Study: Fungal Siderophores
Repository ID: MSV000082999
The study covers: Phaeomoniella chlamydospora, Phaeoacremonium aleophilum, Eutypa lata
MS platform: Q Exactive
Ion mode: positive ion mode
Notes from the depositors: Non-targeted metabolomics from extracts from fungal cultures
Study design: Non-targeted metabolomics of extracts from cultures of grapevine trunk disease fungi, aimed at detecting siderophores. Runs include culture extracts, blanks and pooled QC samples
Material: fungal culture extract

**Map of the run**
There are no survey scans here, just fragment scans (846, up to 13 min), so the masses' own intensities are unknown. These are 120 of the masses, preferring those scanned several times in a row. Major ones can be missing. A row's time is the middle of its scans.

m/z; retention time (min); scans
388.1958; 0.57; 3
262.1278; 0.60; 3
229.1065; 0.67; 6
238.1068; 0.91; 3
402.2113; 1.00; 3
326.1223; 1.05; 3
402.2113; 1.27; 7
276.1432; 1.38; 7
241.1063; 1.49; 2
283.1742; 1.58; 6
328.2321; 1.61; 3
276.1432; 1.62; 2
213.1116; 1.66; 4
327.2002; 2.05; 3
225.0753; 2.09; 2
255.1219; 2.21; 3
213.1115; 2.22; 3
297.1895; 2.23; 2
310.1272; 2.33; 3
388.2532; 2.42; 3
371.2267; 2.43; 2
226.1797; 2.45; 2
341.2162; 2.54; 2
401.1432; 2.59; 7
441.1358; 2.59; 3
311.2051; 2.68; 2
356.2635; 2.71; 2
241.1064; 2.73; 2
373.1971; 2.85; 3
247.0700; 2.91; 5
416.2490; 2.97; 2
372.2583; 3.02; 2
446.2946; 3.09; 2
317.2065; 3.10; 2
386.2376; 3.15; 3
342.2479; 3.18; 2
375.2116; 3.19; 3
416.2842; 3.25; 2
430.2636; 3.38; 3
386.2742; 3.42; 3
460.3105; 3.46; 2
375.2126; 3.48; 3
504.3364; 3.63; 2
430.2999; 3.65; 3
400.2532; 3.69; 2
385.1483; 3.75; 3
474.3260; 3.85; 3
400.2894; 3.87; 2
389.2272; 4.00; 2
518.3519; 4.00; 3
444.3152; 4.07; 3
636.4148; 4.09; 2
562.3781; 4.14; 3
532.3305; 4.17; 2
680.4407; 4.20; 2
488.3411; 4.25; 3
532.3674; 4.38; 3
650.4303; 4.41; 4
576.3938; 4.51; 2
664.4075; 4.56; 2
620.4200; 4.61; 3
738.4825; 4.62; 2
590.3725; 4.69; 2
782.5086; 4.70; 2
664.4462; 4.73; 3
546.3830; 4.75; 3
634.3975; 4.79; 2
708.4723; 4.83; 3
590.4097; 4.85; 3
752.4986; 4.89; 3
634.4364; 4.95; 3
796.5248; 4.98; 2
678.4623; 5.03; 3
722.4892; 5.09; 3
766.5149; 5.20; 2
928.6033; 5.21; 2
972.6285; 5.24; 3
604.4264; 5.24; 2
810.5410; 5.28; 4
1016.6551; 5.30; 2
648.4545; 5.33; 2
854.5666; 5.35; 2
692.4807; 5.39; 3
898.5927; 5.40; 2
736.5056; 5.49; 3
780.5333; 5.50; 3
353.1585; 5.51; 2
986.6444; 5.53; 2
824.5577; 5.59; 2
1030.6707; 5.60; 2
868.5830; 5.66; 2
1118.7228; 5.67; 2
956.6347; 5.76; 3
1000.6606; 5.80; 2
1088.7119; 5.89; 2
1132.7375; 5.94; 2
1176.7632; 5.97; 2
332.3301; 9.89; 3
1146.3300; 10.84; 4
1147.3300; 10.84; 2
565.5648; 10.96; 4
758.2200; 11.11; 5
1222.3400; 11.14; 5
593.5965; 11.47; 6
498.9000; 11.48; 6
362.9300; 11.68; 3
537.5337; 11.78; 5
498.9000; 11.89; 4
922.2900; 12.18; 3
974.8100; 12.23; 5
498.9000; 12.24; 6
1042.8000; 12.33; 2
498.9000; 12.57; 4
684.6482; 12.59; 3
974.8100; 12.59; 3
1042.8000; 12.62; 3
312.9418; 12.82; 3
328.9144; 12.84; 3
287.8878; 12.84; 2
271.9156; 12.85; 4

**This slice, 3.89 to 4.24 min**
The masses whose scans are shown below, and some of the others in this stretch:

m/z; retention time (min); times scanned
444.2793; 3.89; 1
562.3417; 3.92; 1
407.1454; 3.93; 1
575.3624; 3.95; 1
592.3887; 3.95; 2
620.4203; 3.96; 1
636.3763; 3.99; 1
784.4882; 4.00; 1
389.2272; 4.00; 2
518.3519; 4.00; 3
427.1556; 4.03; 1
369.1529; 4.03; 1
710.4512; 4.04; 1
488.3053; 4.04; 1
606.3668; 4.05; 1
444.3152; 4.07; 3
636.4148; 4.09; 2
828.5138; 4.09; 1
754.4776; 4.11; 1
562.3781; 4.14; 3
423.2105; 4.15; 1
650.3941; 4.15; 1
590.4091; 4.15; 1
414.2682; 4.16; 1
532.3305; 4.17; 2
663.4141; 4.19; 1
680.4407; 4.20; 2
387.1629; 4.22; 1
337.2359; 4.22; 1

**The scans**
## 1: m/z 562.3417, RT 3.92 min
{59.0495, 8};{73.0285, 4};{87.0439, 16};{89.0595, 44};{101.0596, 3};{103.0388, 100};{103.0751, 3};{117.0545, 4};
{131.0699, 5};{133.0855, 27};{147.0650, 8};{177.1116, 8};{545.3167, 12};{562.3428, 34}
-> Ion C24H52NO13+, likely [M+NH4]+ of C24H48O13; structure open. Likely class: Carboxylic acids and derivatives.
Candidates for C24H48O13 [M+NH4]+, with the chance of each:
- CCOC(=O)COCCOCCOCCOCCOCCOCCOCCOCCOCCOCCO (in silico): 19%
- COC(=O)CCOCCOCCOCCOCCOCCOCCOCCOCCOCCOCCO: 3%
- something else: 78%
Annotated peaks:
- 59.0495: C3H7O+
- 73.0285: C3H5O2+
- 87.0439: C4H7O2+
- 89.0595: C4H9O2+
- 103.0388: C4H7O3+
- 131.0699: C6H11O3+
- 147.0650: C6H11O4+
- 545.3167: C24H49O13+ (loss of NH3)
- 562.3428: C24H52NO13+ precursor

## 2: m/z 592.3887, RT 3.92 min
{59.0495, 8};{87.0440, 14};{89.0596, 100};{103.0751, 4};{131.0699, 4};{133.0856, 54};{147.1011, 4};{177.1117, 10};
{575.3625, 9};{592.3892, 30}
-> Ion C26H58NO13+, likely [M+NH4]+ of C26H54O13; structure open. Likely class: Organooxygen compounds.
Candidates for C26H54O13 [M+NH4]+, with the chance of each:
- CCOCCOCCOCCOCCOCCOCCOCCOCCOCCOCCOCCOCCO: 16%
- OCCOCCOCCOCCOCCOCCCCOCCOCCOCCOCCOCCOCCO: 9%
- something else: 75%
Annotated peaks:
- 59.0495: C3H7O+
- 87.0440: C4H7O2+
- 89.0596: C4H9O2+
- 147.1011: C7H15O3+
- 575.3625: C26H55O13+ (loss of NH3)
- 592.3892: C26H58NO13+ precursor

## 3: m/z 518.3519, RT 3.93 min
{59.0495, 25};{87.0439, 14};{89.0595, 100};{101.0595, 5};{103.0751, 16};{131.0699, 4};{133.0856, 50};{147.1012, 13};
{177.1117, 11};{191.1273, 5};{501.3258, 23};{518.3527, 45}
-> Ion C23H52NO11+, likely [M+NH4]+ of C23H48O11; structure open. Likely class: Organooxygen compounds.
Annotated peaks:
- 59.0495: C3H7O+
- 87.0439: C4H7O2+
- 89.0595: C4H9O2+
- 101.0595: C5H9O2+
- 103.0751: C5H11O2+
- 147.1012: C7H15O3+
- 191.1273: C9H19O4+
- 501.3258: C23H49O11+ (loss of NH3)
- 518.3527: C23H52NO11+ precursor

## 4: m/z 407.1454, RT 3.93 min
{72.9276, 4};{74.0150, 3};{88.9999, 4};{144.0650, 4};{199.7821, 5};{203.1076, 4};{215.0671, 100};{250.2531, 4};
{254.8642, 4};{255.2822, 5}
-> Tentative composition C22H24NaO6+.
Annotated peaks:
- 215.0671: C11H12NaO3+

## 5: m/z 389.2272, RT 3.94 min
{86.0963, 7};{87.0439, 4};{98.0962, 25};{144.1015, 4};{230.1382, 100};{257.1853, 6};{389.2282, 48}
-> Ion C18H33N2O7+, likely [M+H]+ of C18H32N2O7; structure open. Likely class: Carboxylic acids and derivatives.
Annotated peaks:
- 86.0963: C5H12N+
- 98.0962: C6H12N+
- 230.1382: C11H20NO4+
- 257.1853: C13H25N2O3+
- 389.2282: C18H33N2O7+ precursor

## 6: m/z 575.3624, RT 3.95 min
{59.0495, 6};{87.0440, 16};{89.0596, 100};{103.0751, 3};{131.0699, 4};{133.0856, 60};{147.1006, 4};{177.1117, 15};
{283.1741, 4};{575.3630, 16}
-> Comes out with scan 2, and the two masses fit one molecule, C26H54O13, as [M+NH4]+ there and [M+H]+ here. [M+H]+ of C26H54O13; a weak lead is OCCOCCOCCOCCOCCOCCCCOCCOCCOCCOCCOCCOCCO or something close to it. Likely class: Organooxygen compounds.
Annotated peaks:
- 59.0495: C3H7O+
- 87.0440: C4H7O2+
- 89.0596: C4H9O2+
- 131.0699: C6H11O3+
- 283.1741: C12H27O7+
- 575.3630: C26H55O13+ precursor

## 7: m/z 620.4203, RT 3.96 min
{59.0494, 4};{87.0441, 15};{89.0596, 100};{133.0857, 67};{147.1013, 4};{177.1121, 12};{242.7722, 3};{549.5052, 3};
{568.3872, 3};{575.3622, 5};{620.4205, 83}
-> Ion C28H62NO13+, likely [M+NH4]+ of C28H58O13; structure open. Likely class: Organooxygen compounds.
Annotated peaks:
- 87.0441: C4H7O2+
- 89.0596: C4H9O2+
- 147.1013: C7H15O3+
- 575.3622: C26H55O13+ (loss of C2H7N)
- 620.4205: C28H62NO13+ precursor

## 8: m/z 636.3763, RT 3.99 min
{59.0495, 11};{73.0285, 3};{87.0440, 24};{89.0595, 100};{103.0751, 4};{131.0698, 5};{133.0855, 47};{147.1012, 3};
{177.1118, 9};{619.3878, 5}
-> Ion C27H58NO15+, likely [M+NH4]+ of C27H54O15; structure open. A better scan would help confirm this.
Candidates for C27H54O15 [M+NH4]+, with the chance of each:
- O=C(O)CCOCCOCCOCCOCCOCCOCCOCCOCCOCCOCCOCCOCCO: 13%
- COC(=O)COCCOCCOCCOCCOCCOCCOCCOCCOCCOCCOCCOCCO: 10%
- O=COCCOCCOCCOCCOCCOCCOCCOCCOCCOCCOCCOCCOCCO (in silico): 4%
- something else: 73%
Annotated peaks:
- 59.0495: C3H7O+
- 87.0440: C4H7O2+
- 89.0595: C4H9O2+
- 103.0751: C5H11O2+
- 131.0698: C6H11O3+

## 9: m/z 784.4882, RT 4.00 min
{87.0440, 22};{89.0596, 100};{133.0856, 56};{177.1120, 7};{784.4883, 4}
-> Likely HO-PEG17-OH, OCCOCCOCCOCCOCCOCCOCCOCCOCCOCCOCCOCCOCCOCCOCCOCCOCCO (C34H70O18, [M+NH4]+). Likely class: Organooxygen compounds.
Candidates for C34H70O18 [M+NH4]+, with the chance of each:
- HO-PEG17-OH, OCCOCCOCCOCCOCCOCCOCCOCCOCCOCCOCCOCCOCCOCCOCCOCCOCCO: 87%
- something else: 13%
Annotated peaks:
- 87.0440: C4H7O2+
- 89.0596: C4H9O2+
- 784.4883: C34H74NO18+ precursor

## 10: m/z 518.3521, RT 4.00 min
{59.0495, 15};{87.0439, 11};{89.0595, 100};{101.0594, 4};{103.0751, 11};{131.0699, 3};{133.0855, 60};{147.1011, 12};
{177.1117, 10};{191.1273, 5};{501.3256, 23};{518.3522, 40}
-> Ion C23H52NO11+, likely [M+NH4]+ of C23H48O11; structure open. Likely class: Organooxygen compounds.
Annotated peaks:
- 59.0495: C3H7O+
- 87.0439: C4H7O2+
- 89.0595: C4H9O2+
- 101.0594: C5H9O2+
- 103.0751: C5H11O2+
- 147.1011: C7H15O3+
- 191.1273: C9H19O4+
- 501.3256: C23H49O11+ (loss of NH3)
- 518.3522: C23H52NO11+ precursor

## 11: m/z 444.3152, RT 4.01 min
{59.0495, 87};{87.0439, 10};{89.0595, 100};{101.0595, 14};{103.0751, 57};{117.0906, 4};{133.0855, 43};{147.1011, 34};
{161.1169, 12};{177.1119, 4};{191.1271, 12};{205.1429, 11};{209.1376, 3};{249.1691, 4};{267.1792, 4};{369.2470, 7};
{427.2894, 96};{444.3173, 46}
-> Ion C20H46NO9+, likely [M+NH4]+ of C20H42O9; structure open. Likely class: Organooxygen compounds.
Annotated peaks:
- 59.0495: C3H7O+
- 87.0439: C4H7O2+
- 89.0595: C4H9O2+
- 101.0595: C5H9O2+
- 103.0751: C5H11O2+
- 117.0906: C6H13O2+
- 147.1011: C7H15O3+
- 161.1169: C8H17O3+
- 191.1271: C9H19O4+
- 205.1429: C10H21O4+
- 267.1792: C12H27O6+
- 369.2470: C17H37O8+ (loss of C3H9NO)
- 427.2894: C20H43O9+ (loss of NH3)
- 444.3173: C20H46NO9+ precursor

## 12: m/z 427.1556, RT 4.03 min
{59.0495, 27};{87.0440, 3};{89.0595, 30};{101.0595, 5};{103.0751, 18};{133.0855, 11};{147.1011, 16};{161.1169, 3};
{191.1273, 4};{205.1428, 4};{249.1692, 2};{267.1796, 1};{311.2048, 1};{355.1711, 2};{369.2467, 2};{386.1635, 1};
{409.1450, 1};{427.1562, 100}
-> By mass alone: 161.1169 C8H17O3+, 147.1011 C7H15O3+, 103.0751 C5H11O2+, 101.0595 C5H9O2+, 89.0595 C4H9O2+, 87.0440 C4H7O2+, 59.0495 C3H7O+. Tentative formulas, best first: C15H27N2O12+ 0.38.

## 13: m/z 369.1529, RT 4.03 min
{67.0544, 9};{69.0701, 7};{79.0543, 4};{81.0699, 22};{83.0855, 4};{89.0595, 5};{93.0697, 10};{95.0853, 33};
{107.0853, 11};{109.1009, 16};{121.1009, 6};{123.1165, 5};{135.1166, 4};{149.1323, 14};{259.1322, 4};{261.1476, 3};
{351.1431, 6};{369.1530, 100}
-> Tentative composition C18H25O8+. This ion alone may not settle the call.
Annotated peaks:
- 67.0544: C5H7+
- 69.0701: C5H9+
- 79.0543: C6H7+
- 81.0699: C6H9+
- 83.0855: C6H11+
- 89.0595: C4H9O2+
- 93.0697: C7H9+
- 95.0853: C7H11+
- 107.0853: C8H11+
- 109.1009: C8H13+
- 121.1009: C9H13+
- 123.1165: C9H15+
- 135.1166: C10H15+
- 149.1323: C11H17+
- 259.1322: C16H19O3+
- 261.1476: C16H21O3+
- 351.1431: C18H23O7+ (loss of H2O)
- 369.1530: C18H25O8+ precursor

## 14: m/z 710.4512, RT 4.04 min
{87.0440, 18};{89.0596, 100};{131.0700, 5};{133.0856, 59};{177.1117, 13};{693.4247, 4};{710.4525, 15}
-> Ion C31H68NO16+, likely [M+NH4]+ of C31H64O16; structure open. Likely class: Organooxygen compounds.
Candidates for C31H64O16 [M+NH4]+, with the chance of each:
- COCCOCCOCCOCCOCCOCCOCCOCCOCCOCCOCCOCCOCCOCCOCCO: 15%
- OCCOCCOCCOCCOCCOCCOCCCOCCOCCOCCOCCOCCOCCOCCOCCO (in silico): 3%
- CC(COCCOCCOCCOCCOCCOCCOCCO)OCCOCCOCCOCCOCCOCCOCCO (in silico): 3%
- OCCOCCOCCOCCOCCOCCOCCOCCCOCCOCCOCCOCCOCCOCCOCCO (in silico): 3%
- something else: 76%
Annotated peaks:
- 87.0440: C4H7O2+
- 89.0596: C4H9O2+
- 131.0700: C6H11O3+
- 710.4525: C31H68NO16+ precursor

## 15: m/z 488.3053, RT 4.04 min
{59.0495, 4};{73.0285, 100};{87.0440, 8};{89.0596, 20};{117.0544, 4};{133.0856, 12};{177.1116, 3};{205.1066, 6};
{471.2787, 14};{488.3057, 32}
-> The ion is C21H46NO11+.
Candidates, with the chance of each:
- CCOC(=O)CCOCCOCCOCCOCCOCCOCCOCCOCCO as [M+NH4]+: 27%
- OCCOCCOCCOCCOCCOCCOCCOCCOCCOCC1CO1 as [M+NH4]+: 7%
- NCOCCOCCOCCOCCOCCOCCOCCOCCOCCOCCO as [M+H]+: 3%
- O=CCCOCCOCCOCCOCCOCCOCCOCCOCCOCCO as [M+NH4]+ (in silico): 3%
- something else: 60%
Annotated peaks:
- 59.0495: C3H7O+
- 73.0285: C3H5O2+
- 87.0440: C4H7O2+
- 89.0596: C4H9O2+
- 117.0544: C5H9O3+
- 205.1066: C9H17O5+
- 471.2787: C21H43O11+ (loss of NH3)
- 488.3057: C21H46NO11+ precursor

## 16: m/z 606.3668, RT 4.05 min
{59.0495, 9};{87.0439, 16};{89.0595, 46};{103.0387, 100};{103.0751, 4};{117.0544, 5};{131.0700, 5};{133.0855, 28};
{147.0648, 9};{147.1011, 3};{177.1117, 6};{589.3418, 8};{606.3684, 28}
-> Ion C26H56NO14+, likely [M+NH4]+ of C26H52O14; structure open.
Candidates for C26H52O14 [M+NH4]+, with the chance of each:
- CCOC(=O)COCCOCCOCCOCCOCCOCCOCCOCCOCCOCCOCCO (in silico): 11%
- COC(=O)CCOCCOCCOCCOCCOCCOCCOCCOCCOCCOCCOCCO: 6%
- something else: 83%
Annotated peaks:
- 59.0495: C3H7O+
- 87.0439: C4H7O2+
- 89.0595: C4H9O2+
- 103.0387: C4H7O3+
- 103.0751: C5H11O2+
- 117.0544: C5H9O3+
- 131.0700: C6H11O3+
- 147.0648: C6H11O4+
- 589.3418: C26H53O14+ (loss of NH3)
- 606.3684: C26H56NO14+ precursor

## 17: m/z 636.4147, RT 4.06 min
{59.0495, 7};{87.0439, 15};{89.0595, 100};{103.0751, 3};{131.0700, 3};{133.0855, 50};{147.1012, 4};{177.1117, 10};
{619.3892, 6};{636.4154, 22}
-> Ion C28H62NO14+, likely [M+NH4]+ of C28H58O14; structure open. Likely class: Organooxygen compounds.
Candidates for C28H58O14 [M+NH4]+, with the chance of each:
- CCOCCOCCOCCOCCOCCOCCOCCOCCOCCOCCOCCOCCOCCO: 19%
- OCCOCCOCCOCCOCCOCCOCCCCOCCOCCOCCOCCOCCOCCO (in silico): 13%
- something else: 68%
Annotated peaks:
- 59.0495: C3H7O+
- 87.0439: C4H7O2+
- 89.0595: C4H9O2+
- 619.3892: C28H59O14+ (loss of NH3)
- 636.4154: C28H62NO14+ precursor

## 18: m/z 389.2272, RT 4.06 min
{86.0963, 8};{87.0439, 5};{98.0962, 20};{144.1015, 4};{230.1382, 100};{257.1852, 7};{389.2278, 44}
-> Ion C18H33N2O7+, likely [M+H]+ of C18H32N2O7; structure open. Likely class: Carboxylic acids and derivatives.
Annotated peaks:
- 86.0963: C5H12N+
- 87.0439: C4H7O2+
- 98.0962: C6H12N+
- 144.1015: C7H14NO2+
- 230.1382: C11H20NO4+
- 257.1852: C13H25N2O3+
- 389.2278: C18H33N2O7+ precursor

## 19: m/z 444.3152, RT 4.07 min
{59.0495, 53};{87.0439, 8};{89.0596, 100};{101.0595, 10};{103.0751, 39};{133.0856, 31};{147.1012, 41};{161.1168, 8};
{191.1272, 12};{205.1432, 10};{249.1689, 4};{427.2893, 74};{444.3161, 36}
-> Ion C20H46NO9+, likely [M+NH4]+ of C20H42O9; structure open. Likely class: Organooxygen compounds.
Annotated peaks:
- 59.0495: C3H7O+
- 87.0439: C4H7O2+
- 89.0596: C4H9O2+
- 101.0595: C5H9O2+
- 103.0751: C5H11O2+
- 147.1012: C7H15O3+
- 161.1168: C8H17O3+
- 191.1272: C9H19O4+
- 205.1432: C10H21O4+
- 427.2893: C20H43O9+ (loss of NH3)
- 444.3161: C20H46NO9+ precursor

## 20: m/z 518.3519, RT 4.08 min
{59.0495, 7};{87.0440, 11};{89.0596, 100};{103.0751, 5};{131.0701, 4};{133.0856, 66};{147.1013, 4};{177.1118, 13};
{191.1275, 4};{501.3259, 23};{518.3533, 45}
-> Ion C23H52NO11+, likely [M+NH4]+ of C23H48O11; structure open. Likely class: Organooxygen compounds.
Annotated peaks:
- 59.0495: C3H7O+
- 87.0440: C4H7O2+
- 89.0596: C4H9O2+
- 103.0751: C5H11O2+
- 131.0701: C6H11O3+
- 147.1013: C7H15O3+
- 501.3259: C23H49O11+ (loss of NH3)
- 518.3533: C23H52NO11+ precursor

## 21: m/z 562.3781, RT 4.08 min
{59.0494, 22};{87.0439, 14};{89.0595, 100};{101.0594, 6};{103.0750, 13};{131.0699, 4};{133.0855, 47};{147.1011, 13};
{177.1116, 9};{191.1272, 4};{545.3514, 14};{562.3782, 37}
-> Ion C25H56NO12+, likely [M+NH4]+ of C25H52O12; structure open. Likely class: Organooxygen compounds.
Candidates for C25H52O12 [M+NH4]+, with the chance of each:
- CC(C)OCCOCCOCCOCCOCCOCCOCCOCCOCCOCCOCCO: 6%
- CCOCCOCCOCCOCCOCCOCCOCCOCCOCCOCCOCCOC: 5%
- CC(COCCOCCOCCOCCOCCO)OCC(C)OCC(C)OCCOCCOCCO (in silico): 4%
- something else: 85%
Annotated peaks:
- 59.0494: C3H7O+
- 87.0439: C4H7O2+
- 89.0595: C4H9O2+
- 101.0594: C5H9O2+
- 103.0750: C5H11O2+
- 147.1011: C7H15O3+
- 191.1272: C9H19O4+
- 545.3514: C25H53O12+ (loss of NH3)
- 562.3782: C25H56NO12+ precursor

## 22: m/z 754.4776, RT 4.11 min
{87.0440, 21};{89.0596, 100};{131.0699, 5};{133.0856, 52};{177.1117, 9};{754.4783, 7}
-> [M+NH4]+ of C33H68O17; a weak lead is OCCCOCCOCCOCCOCCOCCOCCOCCOCCOCCOCCOCCOCCOCCOCCOCCO or something close to it.
Annotated peaks:
- 87.0440: C4H7O2+
- 89.0596: C4H9O2+
- 131.0699: C6H11O3+
- 754.4783: C33H72NO17+ precursor

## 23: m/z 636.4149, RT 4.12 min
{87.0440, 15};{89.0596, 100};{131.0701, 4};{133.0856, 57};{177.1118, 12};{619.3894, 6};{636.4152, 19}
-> Ion C28H62NO14+, likely [M+NH4]+ of C28H58O14; structure open. Likely class: Organooxygen compounds.
Candidates for C28H58O14 [M+NH4]+, with the chance of each:
- CCOCCOCCOCCOCCOCCOCCOCCOCCOCCOCCOCCOCCOCCO: 19%
- OCCOCCOCCOCCOCCOCCOCCCCOCCOCCOCCOCCOCCOCCO (in silico): 13%
- something else: 68%
Annotated peaks:
- 87.0440: C4H7O2+
- 89.0596: C4H9O2+
- 131.0701: C6H11O3+
- 619.3894: C28H59O14+ (loss of NH3)
- 636.4152: C28H62NO14+ precursor

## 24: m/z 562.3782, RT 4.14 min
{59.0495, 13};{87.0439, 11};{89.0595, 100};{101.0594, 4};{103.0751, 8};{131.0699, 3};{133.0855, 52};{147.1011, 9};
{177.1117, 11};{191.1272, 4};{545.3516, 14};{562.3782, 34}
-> Ion C25H56NO12+, likely [M+NH4]+ of C25H52O12; structure open. Likely class: Organooxygen compounds.
Candidates for C25H52O12 [M+NH4]+, with the chance of each:
- CC(C)OCCOCCOCCOCCOCCOCCOCCOCCOCCOCCOCCO: 6%
- CCOCCOCCOCCOCCOCCOCCOCCOCCOCCOCCOCCOC: 5%
- CC(COCCOCCOCCOCCOCCO)OCC(C)OCC(C)OCCOCCOCCO (in silico): 4%
- something else: 85%
Annotated peaks:
- 59.0495: C3H7O+
- 87.0439: C4H7O2+
- 89.0595: C4H9O2+
- 101.0594: C5H9O2+
- 103.0751: C5H11O2+
- 147.1011: C7H15O3+
- 545.3516: C25H53O12+ (loss of NH3)
- 562.3782: C25H56NO12+ precursor

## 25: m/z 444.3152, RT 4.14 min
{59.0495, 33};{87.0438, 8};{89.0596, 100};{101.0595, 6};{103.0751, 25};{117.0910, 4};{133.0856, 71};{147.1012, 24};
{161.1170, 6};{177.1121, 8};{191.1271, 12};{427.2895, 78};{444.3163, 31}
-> Ion C20H46NO9+, likely [M+NH4]+ of C20H42O9; structure open. Likely class: Organooxygen compounds.
Annotated peaks:
- 59.0495: C3H7O+
- 87.0438: C4H7O2+
- 89.0596: C4H9O2+
- 101.0595: C5H9O2+
- 103.0751: C5H11O2+
- 147.1012: C7H15O3+
- 161.1170: C8H17O3+
- 191.1271: C9H19O4+
- 427.2895: C20H43O9+ (loss of NH3)
- 444.3163: C20H46NO9+ precursor

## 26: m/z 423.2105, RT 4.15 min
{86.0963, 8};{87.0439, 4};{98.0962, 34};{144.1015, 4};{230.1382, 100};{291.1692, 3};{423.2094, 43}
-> By mass alone: 98.0962 C6H12N+, 86.0963 C5H12N+. Tentative formulas, best first: C21H31N2O7+ 0.15.

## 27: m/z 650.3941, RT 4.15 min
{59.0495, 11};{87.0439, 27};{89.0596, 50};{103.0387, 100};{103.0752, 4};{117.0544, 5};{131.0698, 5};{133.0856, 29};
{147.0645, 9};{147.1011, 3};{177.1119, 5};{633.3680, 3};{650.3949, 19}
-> Ion C28H60NO15+, likely [M+NH4]+ of C28H56O15; structure open. Likely class: Carboxylic acids and derivatives.
Candidates for C28H56O15 [M+NH4]+, with the chance of each:
- CCOC(=O)COCCOCCOCCOCCOCCOCCOCCOCCOCCOCCOCCOCCO (in silico): 6%
- COC(=O)CCOCCOCCOCCOCCOCCOCCOCCOCCOCCOCCOCCOCCO: 4%
- something else: 90%
Annotated peaks:
- 59.0495: C3H7O+
- 87.0439: C4H7O2+
- 89.0596: C4H9O2+
- 103.0387: C4H7O3+
- 103.0752: C5H11O2+
- 117.0544: C5H9O3+
- 131.0698: C6H11O3+
- 147.0645: C6H11O4+
- 650.3949: C28H60NO15+ precursor

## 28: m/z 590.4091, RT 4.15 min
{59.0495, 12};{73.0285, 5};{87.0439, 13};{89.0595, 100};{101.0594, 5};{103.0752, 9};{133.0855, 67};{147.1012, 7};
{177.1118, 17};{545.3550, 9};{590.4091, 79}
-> Ion C27H60NO12+, likely [M+NH4]+ of C27H56O12; structure open. Likely class: Organooxygen compounds.
Annotated peaks:
- 59.0495: C3H7O+
- 73.0285: C3H5O2+
- 87.0439: C4H7O2+
- 89.0595: C4H9O2+
- 101.0594: C5H9O2+
- 103.0752: C5H11O2+
- 147.1012: C7H15O3+
- 590.4091: C27H60NO12+ precursor

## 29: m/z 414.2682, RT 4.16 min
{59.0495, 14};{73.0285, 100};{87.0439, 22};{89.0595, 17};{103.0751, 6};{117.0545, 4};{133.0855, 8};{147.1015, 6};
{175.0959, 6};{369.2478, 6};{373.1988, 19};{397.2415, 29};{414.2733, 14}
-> Tentative composition C18H40NO9+.
Annotated peaks:
- 59.0495: C3H7O+
- 73.0285: C3H5O2+
- 87.0439: C4H7O2+
- 89.0595: C4H9O2+
- 103.0751: C5H11O2+
- 117.0545: C5H9O3+
- 147.1015: C7H15O3+
- 175.0959: C8H15O4+
- 369.2478: C17H37O8+ (loss of CH3NO)
- 397.2415: C18H37O9+ (loss of NH3)
- 414.2733: C18H40NO9+ precursor

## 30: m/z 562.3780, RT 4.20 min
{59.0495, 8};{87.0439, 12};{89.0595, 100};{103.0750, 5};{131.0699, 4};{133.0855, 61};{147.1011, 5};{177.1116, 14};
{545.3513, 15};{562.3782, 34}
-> Ion C25H56NO12+, likely [M+NH4]+ of C25H52O12; structure open. Likely class: Organooxygen compounds.
Candidates for C25H52O12 [M+NH4]+, with the chance of each:
- CC(C)OCCOCCOCCOCCOCCOCCOCCOCCOCCOCCOCCO: 6%
- CCOCCOCCOCCOCCOCCOCCOCCOCCOCCOCCOCCOC: 5%
- CC(COCCOCCOCCOCCOCCO)OCC(C)OCC(C)OCCOCCOCCO (in silico): 4%
- something else: 85%
Annotated peaks:
- 59.0495: C3H7O+
- 87.0439: C4H7O2+
- 89.0595: C4H9O2+
- 103.0750: C5H11O2+
- 147.1011: C7H15O3+
- 545.3513: C25H53O12+ (loss of NH3)
- 562.3782: C25H56NO12+ precursor

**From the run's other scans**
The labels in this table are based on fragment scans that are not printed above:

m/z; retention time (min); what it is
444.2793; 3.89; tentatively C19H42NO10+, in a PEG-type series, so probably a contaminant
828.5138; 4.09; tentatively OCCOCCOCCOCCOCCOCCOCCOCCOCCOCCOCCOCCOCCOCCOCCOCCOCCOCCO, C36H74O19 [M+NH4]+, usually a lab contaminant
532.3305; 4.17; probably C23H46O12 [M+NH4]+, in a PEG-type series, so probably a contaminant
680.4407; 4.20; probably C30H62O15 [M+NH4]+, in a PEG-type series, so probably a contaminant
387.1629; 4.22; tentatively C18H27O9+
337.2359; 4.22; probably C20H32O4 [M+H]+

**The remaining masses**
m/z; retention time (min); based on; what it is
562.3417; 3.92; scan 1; probably C24H48O13 [M+NH4]+, in a PEG-type series, so probably a contaminant
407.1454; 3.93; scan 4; tentatively C22H24NaO6+
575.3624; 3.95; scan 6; tentatively OCCOCCOCCOCCOCCOCCCCOCCOCCOCCOCCOCCOCCO or an isomer, C26H54O13 [M+H]+, usually a lab contaminant
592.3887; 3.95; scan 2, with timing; probably [M+NH4]+ of the molecule that gives 575.3624 (tentatively OCCOCCOCCOCCOCCOCCCCOCCOCCOCCOCCOCCOCCO or an isomer), usually a lab contaminant
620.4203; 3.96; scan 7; probably C28H58O13 [M+NH4]+
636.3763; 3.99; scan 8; probably C27H54O15 [M+NH4]+
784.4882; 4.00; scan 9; likely HO-PEG17-OH, C34H70O18 [M+NH4]+, usually a lab contaminant
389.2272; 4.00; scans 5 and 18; probably C18H32N2O7 [M+H]+
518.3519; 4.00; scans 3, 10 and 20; probably C23H48O11 [M+NH4]+, in a PEG-type series, so probably a contaminant
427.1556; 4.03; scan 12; unlabelled
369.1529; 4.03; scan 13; tentatively C18H25O8+
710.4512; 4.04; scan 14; probably C31H64O16 [M+NH4]+, in a PEG-type series, so probably a contaminant
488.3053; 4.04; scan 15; C21H46NO11+, in a PEG-type series, so probably a contaminant
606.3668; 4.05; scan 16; probably C26H52O14 [M+NH4]+, in a PEG-type series, so probably a contaminant
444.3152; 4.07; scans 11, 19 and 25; probably C20H42O9 [M+NH4]+, in a PEG-type series, so probably a contaminant
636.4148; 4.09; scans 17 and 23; probably C28H58O14 [M+NH4]+, in a PEG-type series, so probably a contaminant
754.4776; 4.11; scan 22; tentatively OCCCOCCOCCOCCOCCOCCOCCOCCOCCOCCOCCOCCOCCOCCOCCOCCO or an isomer, C33H68O17 [M+NH4]+, usually a lab contaminant
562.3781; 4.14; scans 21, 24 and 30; probably C25H52O12 [M+NH4]+, in a PEG-type series, so probably a contaminant
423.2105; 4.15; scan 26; unlabelled
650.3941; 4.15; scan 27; probably C28H56O15 [M+NH4]+, in a PEG-type series, so probably a contaminant
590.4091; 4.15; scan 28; probably C27H56O12 [M+NH4]+
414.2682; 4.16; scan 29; tentatively C18H40NO9+, in a PEG-type series, so probably a contaminant
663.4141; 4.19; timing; probably [M+H]+ of the molecule that gives 680.4407 (C30H62O15), in a PEG-type series, so probably a contaminant

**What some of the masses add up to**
- At 3.95 min, 2 masses probably come from one molecule, tentatively OCCOCCOCCOCCOCCOCCCCOCCOCCOCCOCCOCCOCCO or an isomer (C26H54O13), usually a lab contaminant: 575.3624 [M+H]+ and 592.3887 [M+NH4]+.
- At 4.20 min, 2 masses probably come from one molecule, C30H62O15, in a PEG-type series, so probably a contaminant: 680.4407 [M+NH4]+ and 663.4141 [M+H]+.